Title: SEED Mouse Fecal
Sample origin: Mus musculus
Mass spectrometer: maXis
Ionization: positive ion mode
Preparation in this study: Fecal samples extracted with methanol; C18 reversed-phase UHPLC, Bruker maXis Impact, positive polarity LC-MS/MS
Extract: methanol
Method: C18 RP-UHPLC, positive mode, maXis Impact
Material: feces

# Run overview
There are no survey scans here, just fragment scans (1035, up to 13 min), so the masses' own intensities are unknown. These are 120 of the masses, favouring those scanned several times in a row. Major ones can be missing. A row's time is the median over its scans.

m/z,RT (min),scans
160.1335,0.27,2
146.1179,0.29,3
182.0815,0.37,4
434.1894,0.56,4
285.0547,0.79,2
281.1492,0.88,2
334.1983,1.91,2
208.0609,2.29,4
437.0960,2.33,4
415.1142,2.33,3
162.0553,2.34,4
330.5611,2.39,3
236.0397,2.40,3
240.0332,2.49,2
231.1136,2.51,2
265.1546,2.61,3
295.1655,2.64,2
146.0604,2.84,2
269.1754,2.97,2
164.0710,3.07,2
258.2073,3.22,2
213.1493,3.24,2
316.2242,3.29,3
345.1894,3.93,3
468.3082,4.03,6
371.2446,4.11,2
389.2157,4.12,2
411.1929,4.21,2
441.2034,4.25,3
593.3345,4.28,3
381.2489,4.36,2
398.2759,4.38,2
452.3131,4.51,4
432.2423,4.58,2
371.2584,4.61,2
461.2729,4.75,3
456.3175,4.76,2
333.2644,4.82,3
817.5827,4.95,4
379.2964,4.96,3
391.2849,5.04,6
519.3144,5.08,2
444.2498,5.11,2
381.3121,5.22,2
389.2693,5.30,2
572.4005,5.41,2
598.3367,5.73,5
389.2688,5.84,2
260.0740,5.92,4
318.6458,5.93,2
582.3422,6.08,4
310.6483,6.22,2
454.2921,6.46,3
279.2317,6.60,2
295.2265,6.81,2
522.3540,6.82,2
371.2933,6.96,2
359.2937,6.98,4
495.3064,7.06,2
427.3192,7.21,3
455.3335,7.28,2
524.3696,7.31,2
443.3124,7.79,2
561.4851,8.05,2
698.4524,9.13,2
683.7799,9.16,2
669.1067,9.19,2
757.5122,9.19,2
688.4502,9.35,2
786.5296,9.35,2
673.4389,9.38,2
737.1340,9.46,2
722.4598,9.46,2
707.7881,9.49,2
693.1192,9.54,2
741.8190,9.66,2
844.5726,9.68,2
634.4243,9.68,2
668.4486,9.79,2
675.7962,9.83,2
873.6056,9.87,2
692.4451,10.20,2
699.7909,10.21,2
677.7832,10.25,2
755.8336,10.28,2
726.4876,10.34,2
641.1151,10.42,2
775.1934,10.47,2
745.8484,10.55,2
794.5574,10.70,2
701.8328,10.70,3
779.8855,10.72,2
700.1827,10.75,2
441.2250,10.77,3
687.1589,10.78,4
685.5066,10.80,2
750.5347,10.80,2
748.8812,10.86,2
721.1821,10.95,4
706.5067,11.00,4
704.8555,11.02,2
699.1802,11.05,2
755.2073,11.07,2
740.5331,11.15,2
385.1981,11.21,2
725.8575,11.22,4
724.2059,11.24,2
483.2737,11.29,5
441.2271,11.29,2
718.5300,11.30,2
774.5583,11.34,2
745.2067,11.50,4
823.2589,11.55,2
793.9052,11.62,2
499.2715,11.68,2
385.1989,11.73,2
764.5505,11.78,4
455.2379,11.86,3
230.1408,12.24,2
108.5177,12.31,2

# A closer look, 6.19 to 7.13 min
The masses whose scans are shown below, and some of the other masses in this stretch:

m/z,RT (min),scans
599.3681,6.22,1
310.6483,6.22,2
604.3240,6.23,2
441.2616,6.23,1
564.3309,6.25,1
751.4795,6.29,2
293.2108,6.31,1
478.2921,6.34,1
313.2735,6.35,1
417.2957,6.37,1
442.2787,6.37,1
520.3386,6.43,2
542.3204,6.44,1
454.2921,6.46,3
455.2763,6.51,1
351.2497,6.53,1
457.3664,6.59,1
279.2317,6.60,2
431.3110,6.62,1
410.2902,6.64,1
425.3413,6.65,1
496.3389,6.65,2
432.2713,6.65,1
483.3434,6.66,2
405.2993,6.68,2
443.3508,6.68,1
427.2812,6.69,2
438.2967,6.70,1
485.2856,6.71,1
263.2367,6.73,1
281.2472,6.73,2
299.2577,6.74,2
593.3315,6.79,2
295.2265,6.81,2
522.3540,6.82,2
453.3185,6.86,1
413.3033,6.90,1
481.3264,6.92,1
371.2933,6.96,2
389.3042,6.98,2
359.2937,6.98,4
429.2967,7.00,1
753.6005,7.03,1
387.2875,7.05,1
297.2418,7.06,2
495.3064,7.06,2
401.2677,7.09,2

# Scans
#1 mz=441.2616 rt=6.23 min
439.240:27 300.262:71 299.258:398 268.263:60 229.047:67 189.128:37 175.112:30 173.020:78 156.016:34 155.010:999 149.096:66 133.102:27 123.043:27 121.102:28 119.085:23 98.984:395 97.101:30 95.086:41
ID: Best ion formula, uncertain: C20H42O8P+. Estimated probability 0.57.
Annotated peaks: 95.086 = C7H11+; 98.984 = H4O4P+; 149.096 = C10H13O+; 155.010 = C3H8O5P+; 173.020 = C3H10O6P+; 229.047 = C6H14O7P+; 299.258 = C18H35O3+ loss of C2H7O5P

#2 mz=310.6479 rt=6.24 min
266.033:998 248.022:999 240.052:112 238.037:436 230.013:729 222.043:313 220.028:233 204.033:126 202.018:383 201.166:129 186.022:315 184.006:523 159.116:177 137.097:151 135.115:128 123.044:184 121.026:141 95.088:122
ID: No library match. No formula scored well.

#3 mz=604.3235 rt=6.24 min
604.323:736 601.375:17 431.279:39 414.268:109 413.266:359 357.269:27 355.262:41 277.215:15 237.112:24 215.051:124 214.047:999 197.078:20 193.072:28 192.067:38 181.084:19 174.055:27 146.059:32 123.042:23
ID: Best ion formula, uncertain: C34H47NNaO7+. Estimated probability 0.64.
Annotated peaks: 214.047 = C10H9NNaO3+; 604.323 = C34H47NNaO7+ precursor
Possible structures for C34H47NO7 [M+Na]+ (probability): CC(CCC(=O)O)C1CCC2C3C(O)CC4CC(OC(=O)CC5C(=O)Nc6ccccc65)CCC4(C)C3CC(O)C12C (in silico) (0.23); other (0.77)

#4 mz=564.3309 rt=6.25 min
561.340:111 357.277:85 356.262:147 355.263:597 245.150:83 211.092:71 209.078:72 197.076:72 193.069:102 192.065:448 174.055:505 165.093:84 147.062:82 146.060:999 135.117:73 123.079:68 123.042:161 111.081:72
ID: Ion C34H46NO6+, likely [M+H]+ of C34H45NO6; structure open. Estimated probability 0.84. Likely class: Steroids and steroid derivatives.
Annotated peaks: 111.081 = C7H11O+; 135.117 = C10H15+; 146.060 = C9H8NO+; 165.093 = C10H13O2+; 174.055 = C10H8NO2+; 192.065 = C10H10NO3+; 355.263 = C24H35O2+; 356.262 = C23H34NO2+; 357.277 = C24H37O2+
Possible structures for C34H45NO6 [M+H]+ (probability): CC(CCC(=O)O)C1CCC2C3C(=O)CC4CC(OC(=O)CC5C(=O)Nc6ccccc65)CCC4(C)C3CCC12C (in silico) (0.19); other (0.81)

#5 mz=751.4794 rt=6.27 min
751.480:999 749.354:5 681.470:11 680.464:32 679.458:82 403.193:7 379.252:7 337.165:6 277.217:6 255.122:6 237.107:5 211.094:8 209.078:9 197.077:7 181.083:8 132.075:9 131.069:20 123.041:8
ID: Best ion formula, uncertain: C36H72NaO14+. This ion alone may not settle the call. Estimated probability 0.77.
Annotated peaks: 123.041 = C5H8NaO2+; 131.069 = C6H11O3+; 181.083 = C8H14NaO3+; 197.077 = C8H14NaO4+; 211.094 = C9H16NaO4+; 277.217 = C18H29O2+; 751.480 = C36H72NaO14+ precursor

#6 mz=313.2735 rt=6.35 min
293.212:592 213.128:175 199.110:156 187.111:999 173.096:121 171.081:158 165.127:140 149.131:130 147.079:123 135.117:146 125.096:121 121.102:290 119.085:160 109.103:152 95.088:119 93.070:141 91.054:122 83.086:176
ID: Composition C19H37O3+; not identified further. Some main peaks are unassigned, so the spectrum may be mixed.

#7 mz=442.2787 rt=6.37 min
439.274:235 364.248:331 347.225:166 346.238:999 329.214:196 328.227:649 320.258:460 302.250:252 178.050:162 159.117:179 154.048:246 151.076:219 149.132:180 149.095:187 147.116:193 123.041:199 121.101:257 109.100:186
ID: Best ion formula, uncertain: C23H40NO7+. Estimated probability 0.54.
Annotated peaks: 109.100 = C8H13+; 121.101 = C9H13+; 147.116 = C11H15+; 149.095 = C10H13O+; 149.132 = C11H17+; 151.076 = C9H11O2+; 159.117 = C12H15+; 178.050 = C9H8NO3+; 302.250 = C20H32NO+ loss of C3H8O6; 320.258 = C20H34NO2+ loss of C3H6O5; 328.227 = C21H30NO2+; 329.214 = C21H29O3+; 346.238 = C21H32NO3+; 347.225 = C21H31O4+; 364.248 = C21H34NO4+ loss of C2H6O3

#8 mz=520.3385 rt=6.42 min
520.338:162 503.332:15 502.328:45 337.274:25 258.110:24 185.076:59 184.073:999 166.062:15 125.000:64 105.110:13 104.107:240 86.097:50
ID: LPC 18:2, C26H50NO7P, [M+H]+; lysophosphatidylcholine by its class-specific fragments.
Annotated peaks: 86.097 = C5H12N+; 104.107 = C5H14NO+; 125.000 = C2H6O4P+; 184.073 = C5H15NO4P+; 502.328 = C26H49NO6P+ loss of H2O; 520.338 = C26H51NO7P+ precursor

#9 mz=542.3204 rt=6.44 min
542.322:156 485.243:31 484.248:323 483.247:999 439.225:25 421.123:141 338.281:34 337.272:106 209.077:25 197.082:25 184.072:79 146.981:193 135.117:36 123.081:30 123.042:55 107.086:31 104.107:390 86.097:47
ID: Appears at about the same time as scan 8, and together they fit one molecule, C26H50NO7P, as [M+H]+ there and [M+Na]+ here. That would make the ion C26H50NNaO7P+.
Annotated peaks: 86.097 = C5H12N+; 104.107 = C5H14NO+; 123.042 = C5H8NaO2+; 146.981 = C2H5NaO4P+; 483.247 = C23H41NaO7P+ loss of C3H9N; 542.322 = C26H50NNaO7P+ precursor

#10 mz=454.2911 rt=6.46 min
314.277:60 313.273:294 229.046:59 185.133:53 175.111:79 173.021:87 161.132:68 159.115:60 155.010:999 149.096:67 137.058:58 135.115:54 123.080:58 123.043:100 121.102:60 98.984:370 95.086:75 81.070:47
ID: Best ion formula, uncertain: C21H45NO7P+. Estimated probability 0.66. Likely class: Glycerophospholipids.
Annotated peaks: 81.070 = C6H9+; 95.086 = C7H11+; 98.984 = H4O4P+; 121.102 = C9H13+; 123.043 = C7H7O2+; 123.080 = C8H11O+; 149.096 = C10H13O+; 155.010 = C3H8O5P+; 161.132 = C12H17+; 173.021 = C3H10O6P+; 175.111 = C12H15O+; 185.133 = C14H17+; 229.046 = C6H14O7P+; 313.273 = C19H37O3+ loss of C2H8NO4P

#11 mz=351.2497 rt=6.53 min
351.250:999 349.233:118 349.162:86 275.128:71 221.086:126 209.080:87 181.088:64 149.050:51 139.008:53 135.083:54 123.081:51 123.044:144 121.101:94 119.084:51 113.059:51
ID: Best ion formula, uncertain: C21H35O4+. A better scan would help confirm this.

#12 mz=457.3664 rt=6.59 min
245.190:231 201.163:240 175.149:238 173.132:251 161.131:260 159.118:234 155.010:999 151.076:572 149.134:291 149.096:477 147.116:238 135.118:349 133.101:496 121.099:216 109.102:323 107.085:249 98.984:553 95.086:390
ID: Best ion formula, uncertain: C30H49O3+. Estimated probability 0.73.
Annotated peaks: 95.086 = C7H11+; 107.085 = C8H11+; 109.102 = C8H13+; 133.101 = C10H13+; 135.118 = C10H15+; 147.116 = C11H15+; 149.096 = C10H13O+; 149.134 = C11H17+; 151.076 = C9H11O2+; 159.118 = C12H15+; 161.131 = C12H17+; 173.132 = C13H17+; 175.149 = C13H19+; 201.163 = C15H21+; 245.190 = C17H25O+

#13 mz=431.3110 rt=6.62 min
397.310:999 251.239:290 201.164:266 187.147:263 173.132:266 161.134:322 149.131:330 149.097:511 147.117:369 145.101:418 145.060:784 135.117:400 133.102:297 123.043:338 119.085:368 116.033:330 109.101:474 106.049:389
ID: Ion C22H43N2O6+, likely [M+H]+ of C22H42N2O6; structure open. Estimated probability 0.94. Likely class: Carboxylic acids and derivatives.
Annotated peaks: 106.049 = C3H8NO3+; 109.101 = C8H13+; 116.033 = C4H6NO3+; 119.085 = C9H11+; 123.043 = C7H7O2+; 133.102 = C10H13+; 135.117 = C10H15+; 145.060 = C5H9N2O3+; 145.101 = C11H13+; 147.117 = C11H15+; 149.097 = C10H13O+; 161.134 = C12H17+; 173.132 = C13H17+; 187.147 = C14H19+; 201.164 = C15H21+; 251.239 = C17H31O+ loss of C5H12N2O5

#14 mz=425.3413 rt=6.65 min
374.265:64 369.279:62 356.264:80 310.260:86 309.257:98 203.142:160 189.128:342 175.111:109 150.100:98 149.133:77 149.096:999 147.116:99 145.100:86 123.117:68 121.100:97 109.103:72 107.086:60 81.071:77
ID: Best ion formula, uncertain: C29H45O2+. Estimated probability 0.56.
Annotated peaks: 81.071 = C6H9+; 107.086 = C8H11+; 109.103 = C8H13+; 121.100 = C9H13+; 123.117 = C9H15+; 145.100 = C11H13+; 147.116 = C11H15+; 149.096 = C10H13O+; 149.133 = C11H17+; 175.111 = C12H15O+; 189.128 = C13H17O+; 203.142 = C14H19O+; 309.257 = C23H33+ loss of C6H12O2; 369.279 = C25H37O2+ loss of C4H8

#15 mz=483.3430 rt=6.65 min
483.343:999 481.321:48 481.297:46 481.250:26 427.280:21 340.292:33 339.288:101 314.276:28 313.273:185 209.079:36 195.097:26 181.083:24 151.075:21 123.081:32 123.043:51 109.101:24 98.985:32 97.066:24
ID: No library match. No formula scored well. Neutral losses: C4H8 to 427.280.

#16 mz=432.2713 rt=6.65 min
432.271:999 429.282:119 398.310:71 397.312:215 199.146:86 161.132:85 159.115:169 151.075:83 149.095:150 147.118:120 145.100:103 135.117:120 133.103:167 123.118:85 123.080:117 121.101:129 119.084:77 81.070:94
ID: Composition C23H39NNaO5+; not identified further. This ion alone may not settle the call. Estimated probability 0.95.
Annotated peaks: 81.070 = C6H9+; 121.101 = C9H13+; 123.118 = C9H15+; 135.117 = C10H15+; 147.118 = C11H15+; 149.095 = C10H13O+; 161.132 = C12H17+; 432.271 = C23H39NNaO5+ precursor

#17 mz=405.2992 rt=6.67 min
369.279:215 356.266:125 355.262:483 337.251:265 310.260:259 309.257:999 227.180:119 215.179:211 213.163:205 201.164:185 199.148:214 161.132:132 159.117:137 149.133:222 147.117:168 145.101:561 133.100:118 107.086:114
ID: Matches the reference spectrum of methyl (3alpha)-3-hydroxy-12-oxocholan-24-oate. Formula C25H40O4, ion [M+H]+, structure COC(=O)CCC(C)C1CCC2C3CCC4CC(O)CCC4(C)C3CC(=O)C12C.
Annotated peaks: 107.086 = C8H11+; 133.100 = C10H13+; 145.101 = C11H13+; 147.117 = C11H15+; 149.133 = C11H17+; 159.117 = C12H15+; 161.132 = C12H17+; 199.148 = C15H19+; 201.164 = C15H21+; 213.163 = C16H21+ loss of C9H20O4; 215.179 = C16H23+ loss of C9H18O4; 227.180 = C17H23+ loss of C8H18O4; 309.257 = C23H33+; 337.251 = C24H33O+; 355.262 = C24H35O2+; 369.279 = C25H37O2+ loss of 2 H2O

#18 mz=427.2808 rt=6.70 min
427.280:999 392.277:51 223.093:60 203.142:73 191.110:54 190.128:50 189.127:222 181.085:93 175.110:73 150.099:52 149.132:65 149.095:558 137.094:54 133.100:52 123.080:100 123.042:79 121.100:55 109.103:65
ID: Appears at about the same time as scan 17, and the two masses fit one molecule, C25H40O4, as [M+H]+ there and [M+Na]+ here. [M+Na]+ of C25H40O4; a weak lead is methyl (3alpha)-3-hydroxy-12-oxocholan-24-oate, COC(=O)CCC(C)C1CCC2C3CCC4CC(O)CCC4(C)C3CC(=O)C12C or something close to it. This ion alone may not settle the call. Estimated probability 0.63.
Annotated peaks: 109.103 = C8H13+; 123.042 = C5H8NaO2+; 123.080 = C8H11O+; 137.094 = C7H14NaO+; 149.132 = C11H17+; 175.110 = C10H16NaO+; 223.093 = C10H16NaO4+; 427.280 = C25H40NaO4+ precursor

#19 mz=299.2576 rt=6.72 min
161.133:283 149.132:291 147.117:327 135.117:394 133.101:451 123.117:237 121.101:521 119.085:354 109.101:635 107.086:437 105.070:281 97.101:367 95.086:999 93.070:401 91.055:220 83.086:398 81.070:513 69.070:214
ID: Tentatively the lipid FA 18:1;O (C18H34O3, [M+H]+). Estimated probability 0.51.
Annotated peaks: 69.070 = C5H9+; 81.070 = C6H9+; 83.086 = C6H11+; 91.055 = C7H7+; 93.070 = C7H9+; 95.086 = C7H11+; 97.101 = C7H13+; 105.070 = C8H9+; 107.086 = C8H11+; 109.101 = C8H13+ loss of C10H22O3; 119.085 = C9H11+; 121.101 = C9H13+; 123.117 = C9H15+ loss of C9H20O3; 133.101 = C10H13+; 135.117 = C10H15+; 147.117 = C11H15+; 149.132 = C11H17+; 161.133 = C12H17+

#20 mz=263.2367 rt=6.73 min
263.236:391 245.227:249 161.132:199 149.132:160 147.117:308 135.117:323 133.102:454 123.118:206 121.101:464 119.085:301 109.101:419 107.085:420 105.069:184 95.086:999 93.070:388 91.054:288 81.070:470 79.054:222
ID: Elutes with scan 19, and together they fit one molecule, C18H34O3, as [M+H]+ there and [M+H-2H2O]+ here. The ion is then C18H31O+.
Annotated peaks: 79.054 = C6H7+ loss of C12H24O; 81.070 = C6H9+ loss of C12H22O; 91.054 = C7H7+ loss of C11H24O; 93.070 = C7H9+ loss of C11H22O; 95.086 = C7H11+ loss of C11H20O; 105.069 = C8H9+ loss of C10H22O; 107.085 = C8H11+ loss of C10H20O; 109.101 = C8H13+ loss of C10H18O; 119.085 = C9H11+ loss of C9H20O; 121.101 = C9H13+ loss of C9H18O; 123.118 = C9H15+ loss of C9H16O; 133.102 = C10H13+ loss of C8H18O; 135.117 = C10H15+ loss of C8H16O; 147.117 = C11H15+ loss of C7H16O; 149.132 = C11H17+ loss of C7H14O; 161.132 = C12H17+ loss of C6H14O; 245.227 = C18H29+ loss of H2O; 263.236 = C18H31O+ precursor

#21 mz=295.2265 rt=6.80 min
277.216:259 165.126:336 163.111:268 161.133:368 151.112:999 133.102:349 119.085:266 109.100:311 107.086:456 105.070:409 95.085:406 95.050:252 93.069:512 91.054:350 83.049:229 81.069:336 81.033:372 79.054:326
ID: Ion C18H31O3+, likely [M+H]+ of C18H30O3; structure open. Estimated probability 0.95. Likely class: Fatty Acyls.
Annotated peaks: 79.054 = C6H7+; 81.033 = C5H5O+; 81.069 = C6H9+; 83.049 = C5H7O+; 91.054 = C7H7+; 93.069 = C7H9+; 95.050 = C6H7O+; 95.085 = C7H11+; 105.070 = C8H9+ loss of C10H22O3; 107.086 = C8H11+ loss of C10H20O3; 109.100 = C8H13+ loss of C10H18O3; 119.085 = C9H11+ loss of C9H20O3; 133.102 = C10H13+ loss of C8H18O3; 151.112 = C10H15O+ loss of C8H16O2; 161.133 = C12H17+ loss of C6H14O3; 163.111 = C11H15O+ loss of C7H16O2; 165.126 = C11H17O+ loss of C7H14O2; 277.216 = C18H29O2+ loss of H2O

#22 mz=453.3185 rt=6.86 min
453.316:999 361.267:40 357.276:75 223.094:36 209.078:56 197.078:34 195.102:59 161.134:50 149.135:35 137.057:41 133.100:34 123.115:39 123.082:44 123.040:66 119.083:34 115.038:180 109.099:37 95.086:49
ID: Best ion formula, uncertain: C24H46NaO6+. A better scan would help confirm this. Estimated probability 0.78.
Annotated peaks: 95.086 = C7H11+; 123.082 = C8H11O+; 137.057 = C6H10NaO2+; 161.134 = C12H17+; 195.102 = C11H15O3+; 197.078 = C8H14NaO4+; 209.078 = C9H14NaO4+; 223.094 = C10H16NaO4+; 453.316 = C24H46NaO6+ precursor
Possible structures for C24H46O6 [M+Na]+ (probability): Sorbitan stearate, CCCCCCCCCCCCCCCCCC(=O)OCC(O)C1OCC(O)C1O (0.20); other (0.80)

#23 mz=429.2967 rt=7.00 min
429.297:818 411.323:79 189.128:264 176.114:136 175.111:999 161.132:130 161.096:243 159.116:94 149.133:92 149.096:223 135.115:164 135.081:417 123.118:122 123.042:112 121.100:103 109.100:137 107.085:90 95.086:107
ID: [M+Na]+ of C25H42O4; a weak lead is Methyl Deoxycholate, COC(=O)CCC(C)C1CCC2C3CCC4CC(O)CCC4(C)C3CC(O)C12C or something close to it. This ion alone may not settle the call. Estimated probability 0.54.
Annotated peaks: 95.086 = C7H11+; 107.085 = C8H11+; 123.042 = C5H8NaO2+; 123.118 = C9H15+; 135.081 = C9H11O+; 149.096 = C10H13O+; 149.133 = C11H17+; 161.096 = C11H13O+; 161.132 = C12H17+; 175.111 = C12H15O+; 189.128 = C13H17O+; 429.297 = C25H42NaO4+ precursor

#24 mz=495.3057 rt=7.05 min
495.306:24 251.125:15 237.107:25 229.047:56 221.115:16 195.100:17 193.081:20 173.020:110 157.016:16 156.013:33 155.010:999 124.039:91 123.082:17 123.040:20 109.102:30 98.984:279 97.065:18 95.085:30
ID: Tentatively the lipid LPG O-18:2 (C24H47O8P, [M+H]+). Estimated probability 0.58.
Annotated peaks: 98.984 = H4O4P+; 155.010 = C3H8O5P+; 173.020 = C3H10O6P+; 229.047 = C6H14O7P+; 495.306 = C24H48O8P+ precursor

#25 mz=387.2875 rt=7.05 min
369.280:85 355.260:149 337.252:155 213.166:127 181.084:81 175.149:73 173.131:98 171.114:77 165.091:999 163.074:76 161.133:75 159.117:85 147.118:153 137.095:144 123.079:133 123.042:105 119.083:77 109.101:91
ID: Best ion formula, uncertain: C25H39O3+. A better scan would help confirm this. Estimated probability 0.76.
Annotated peaks: 109.101 = C8H13+; 123.079 = C8H11O+; 137.095 = C9H13O+; 147.118 = C11H15+; 159.117 = C12H15+; 161.133 = C12H17+; 163.074 = C10H11O2+; 165.091 = C10H13O2+; 173.131 = C13H17+; 175.149 = C13H19+; 213.166 = C16H21+ loss of C9H18O3; 337.252 = C24H33O+; 369.280 = C25H37O2+ loss of H2O

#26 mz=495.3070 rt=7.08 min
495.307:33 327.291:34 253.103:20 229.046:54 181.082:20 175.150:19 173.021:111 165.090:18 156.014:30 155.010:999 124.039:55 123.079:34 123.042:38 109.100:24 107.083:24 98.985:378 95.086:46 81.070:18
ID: Tentatively the lipid LPG O-18:2 (C24H47O8P, [M+H]+). Estimated probability 0.58.
Annotated peaks: 95.086 = C7H11+; 98.985 = H4O4P+; 155.010 = C3H8O5P+; 173.021 = C3H10O6P+; 229.046 = C6H14O7P+

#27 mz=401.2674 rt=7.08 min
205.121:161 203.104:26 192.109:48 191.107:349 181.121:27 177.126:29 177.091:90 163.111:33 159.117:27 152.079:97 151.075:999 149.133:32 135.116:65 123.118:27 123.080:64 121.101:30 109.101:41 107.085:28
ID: Tentatively 11'-carboxy-gamma-tocotrienol, CC(=CCCC1(C)CCc2cc(O)c(C)c(C)c2O1)CCC=C(C)CCC(=O)O (C25H36O4, [M+H]+). Estimated probability 0.57. Likely class: Prenol lipids.
Annotated peaks: 109.101 = C8H13+; 123.080 = C8H11O+; 135.116 = C10H15+; 151.075 = C9H11O2+; 177.091 = C11H13O2+; 191.107 = C12H15O2+; 205.121 = C13H17O2+ loss of C12H20O2
Possible structures for C25H36O4 [M+H]+ (probability): 11'-carboxy-gamma-tocotrienol, CC(=CCCC1(C)CCc2cc(O)c(C)c(C)c2O1)CCC=C(C)CCC(=O)O (0.57); other (0.43)

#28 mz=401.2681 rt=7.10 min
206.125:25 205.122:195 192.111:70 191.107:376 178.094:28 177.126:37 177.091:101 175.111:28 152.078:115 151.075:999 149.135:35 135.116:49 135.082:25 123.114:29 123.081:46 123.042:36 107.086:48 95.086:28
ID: Tentatively 11'-carboxy-gamma-tocotrienol, CC(=CCCC1(C)CCc2cc(O)c(C)c(C)c2O1)CCC=C(C)CCC(=O)O (C25H36O4, [M+H]+). Estimated probability 0.56. Likely class: Prenol lipids.
Annotated peaks: 107.086 = C8H11+; 123.081 = C8H11O+; 135.116 = C10H15+; 151.075 = C9H11O2+; 177.091 = C11H13O2+; 191.107 = C12H15O2+; 205.122 = C13H17O2+ loss of C12H20O2
Possible structures for C25H36O4 [M+H]+ (probability): 11'-carboxy-gamma-tocotrienol, CC(=CCCC1(C)CCc2cc(O)c(C)c(C)c2O1)CCC=C(C)CCC(=O)O (0.56); other (0.44)

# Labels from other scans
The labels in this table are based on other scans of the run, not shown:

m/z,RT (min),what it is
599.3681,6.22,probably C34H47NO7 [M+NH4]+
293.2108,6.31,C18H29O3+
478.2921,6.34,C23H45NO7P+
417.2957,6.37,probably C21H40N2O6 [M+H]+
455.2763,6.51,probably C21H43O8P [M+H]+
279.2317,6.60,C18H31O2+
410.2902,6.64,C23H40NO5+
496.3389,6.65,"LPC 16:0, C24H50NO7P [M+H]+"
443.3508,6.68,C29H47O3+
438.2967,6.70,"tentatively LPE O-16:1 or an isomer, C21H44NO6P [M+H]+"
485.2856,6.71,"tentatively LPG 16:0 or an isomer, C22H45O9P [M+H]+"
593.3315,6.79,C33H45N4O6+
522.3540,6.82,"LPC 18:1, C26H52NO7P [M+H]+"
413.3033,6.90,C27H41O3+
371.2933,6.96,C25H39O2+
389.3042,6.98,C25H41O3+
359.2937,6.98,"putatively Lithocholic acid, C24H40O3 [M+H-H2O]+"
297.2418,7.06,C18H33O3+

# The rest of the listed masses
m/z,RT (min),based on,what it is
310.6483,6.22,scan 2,unassigned
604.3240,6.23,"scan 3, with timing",probably [M+Na]+ of the molecule that gives 599.3681 (C34H47NO7)
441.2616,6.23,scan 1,tentatively C20H42O8P+
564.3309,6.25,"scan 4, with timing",probably [M+H-H2O]+ of the molecule that gives 599.3681 (C34H47NO7)
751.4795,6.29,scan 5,tentatively C36H72NaO14+
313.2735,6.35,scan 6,probably C19H37O3+ (the spectrum may be mixed)
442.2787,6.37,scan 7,tentatively C23H40NO7+
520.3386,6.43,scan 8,"LPC 18:2, C26H50NO7P [M+H]+"
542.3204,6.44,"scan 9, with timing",probably [M+Na]+ of the molecule that gives 520.3386 (LPC 18:2)
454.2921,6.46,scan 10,tentatively C21H45NO7P+
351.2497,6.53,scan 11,tentatively C21H35O4+
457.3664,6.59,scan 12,tentatively C30H49O3+
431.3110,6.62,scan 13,probably C22H42N2O6 [M+H]+
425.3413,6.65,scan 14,tentatively C29H45O2+
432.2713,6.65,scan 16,probably C23H39NNaO5+
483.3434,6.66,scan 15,unassigned
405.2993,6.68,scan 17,"putatively methyl (3alpha)-3-hydroxy-12-oxocholan-24-oate, C25H40O4 [M+H]+"
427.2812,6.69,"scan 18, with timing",probably [M+Na]+ of the molecule that gives 405.2993 (C25H40O4)
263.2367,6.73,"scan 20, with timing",probably [M+H-2H2O]+ of the molecule that gives 299.2577 (tentatively FA 18:1;O)
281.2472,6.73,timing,probably [M+H-H2O]+ of the molecule that gives 299.2577 (tentatively FA 18:1;O)
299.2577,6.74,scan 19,"tentatively FA 18:1;O, C18H34O3 [M+H]+"
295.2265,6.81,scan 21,probably C18H30O3 [M+H]+
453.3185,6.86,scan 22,tentatively C24H46NaO6+
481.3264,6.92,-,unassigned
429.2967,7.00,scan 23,"tentatively Methyl Deoxycholate or an isomer, C25H42O4 [M+Na]+"
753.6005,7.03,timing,probably [2M+H]+ of the molecule that gives 359.2937 (putatively Lithocholic acid)
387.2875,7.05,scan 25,tentatively C25H39O3+
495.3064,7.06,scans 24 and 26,"tentatively LPG O-18:2, C24H47O8P [M+H]+"
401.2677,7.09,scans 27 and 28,"tentatively 11'-carboxy-gamma-tocotrienol, C25H36O4 [M+H]+"

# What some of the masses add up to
- At 6.22 min, 3 masses probably come from one molecule, C34H47NO7: 599.3681 [M+NH4]+, 604.3240 [M+Na]+ and 564.3309 [M+H-H2O]+.
- At 6.43 min, 2 masses probably come from one molecule, LPC 18:2 (C26H50NO7P): 520.3386 [M+H]+ and 542.3204 [M+Na]+.
- At 6.68 min, 2 masses probably come from one molecule, putatively methyl (3alpha)-3-hydroxy-12-oxocholan-24-oate (C25H40O4): 405.2993 [M+H]+ and 427.2812 [M+Na]+.
- At 6.74 min, 3 masses probably come from one molecule, tentatively FA 18:1;O (C18H34O3): 299.2577 [M+H]+, 281.2472 [M+H-H2O]+ and 263.2367 [M+H-2H2O]+.
- At 6.98 min, 2 masses probably come from one molecule, putatively Lithocholic acid (C24H40O3): 359.2937 [M+H-H2O]+ and 753.6005 [2M+H]+.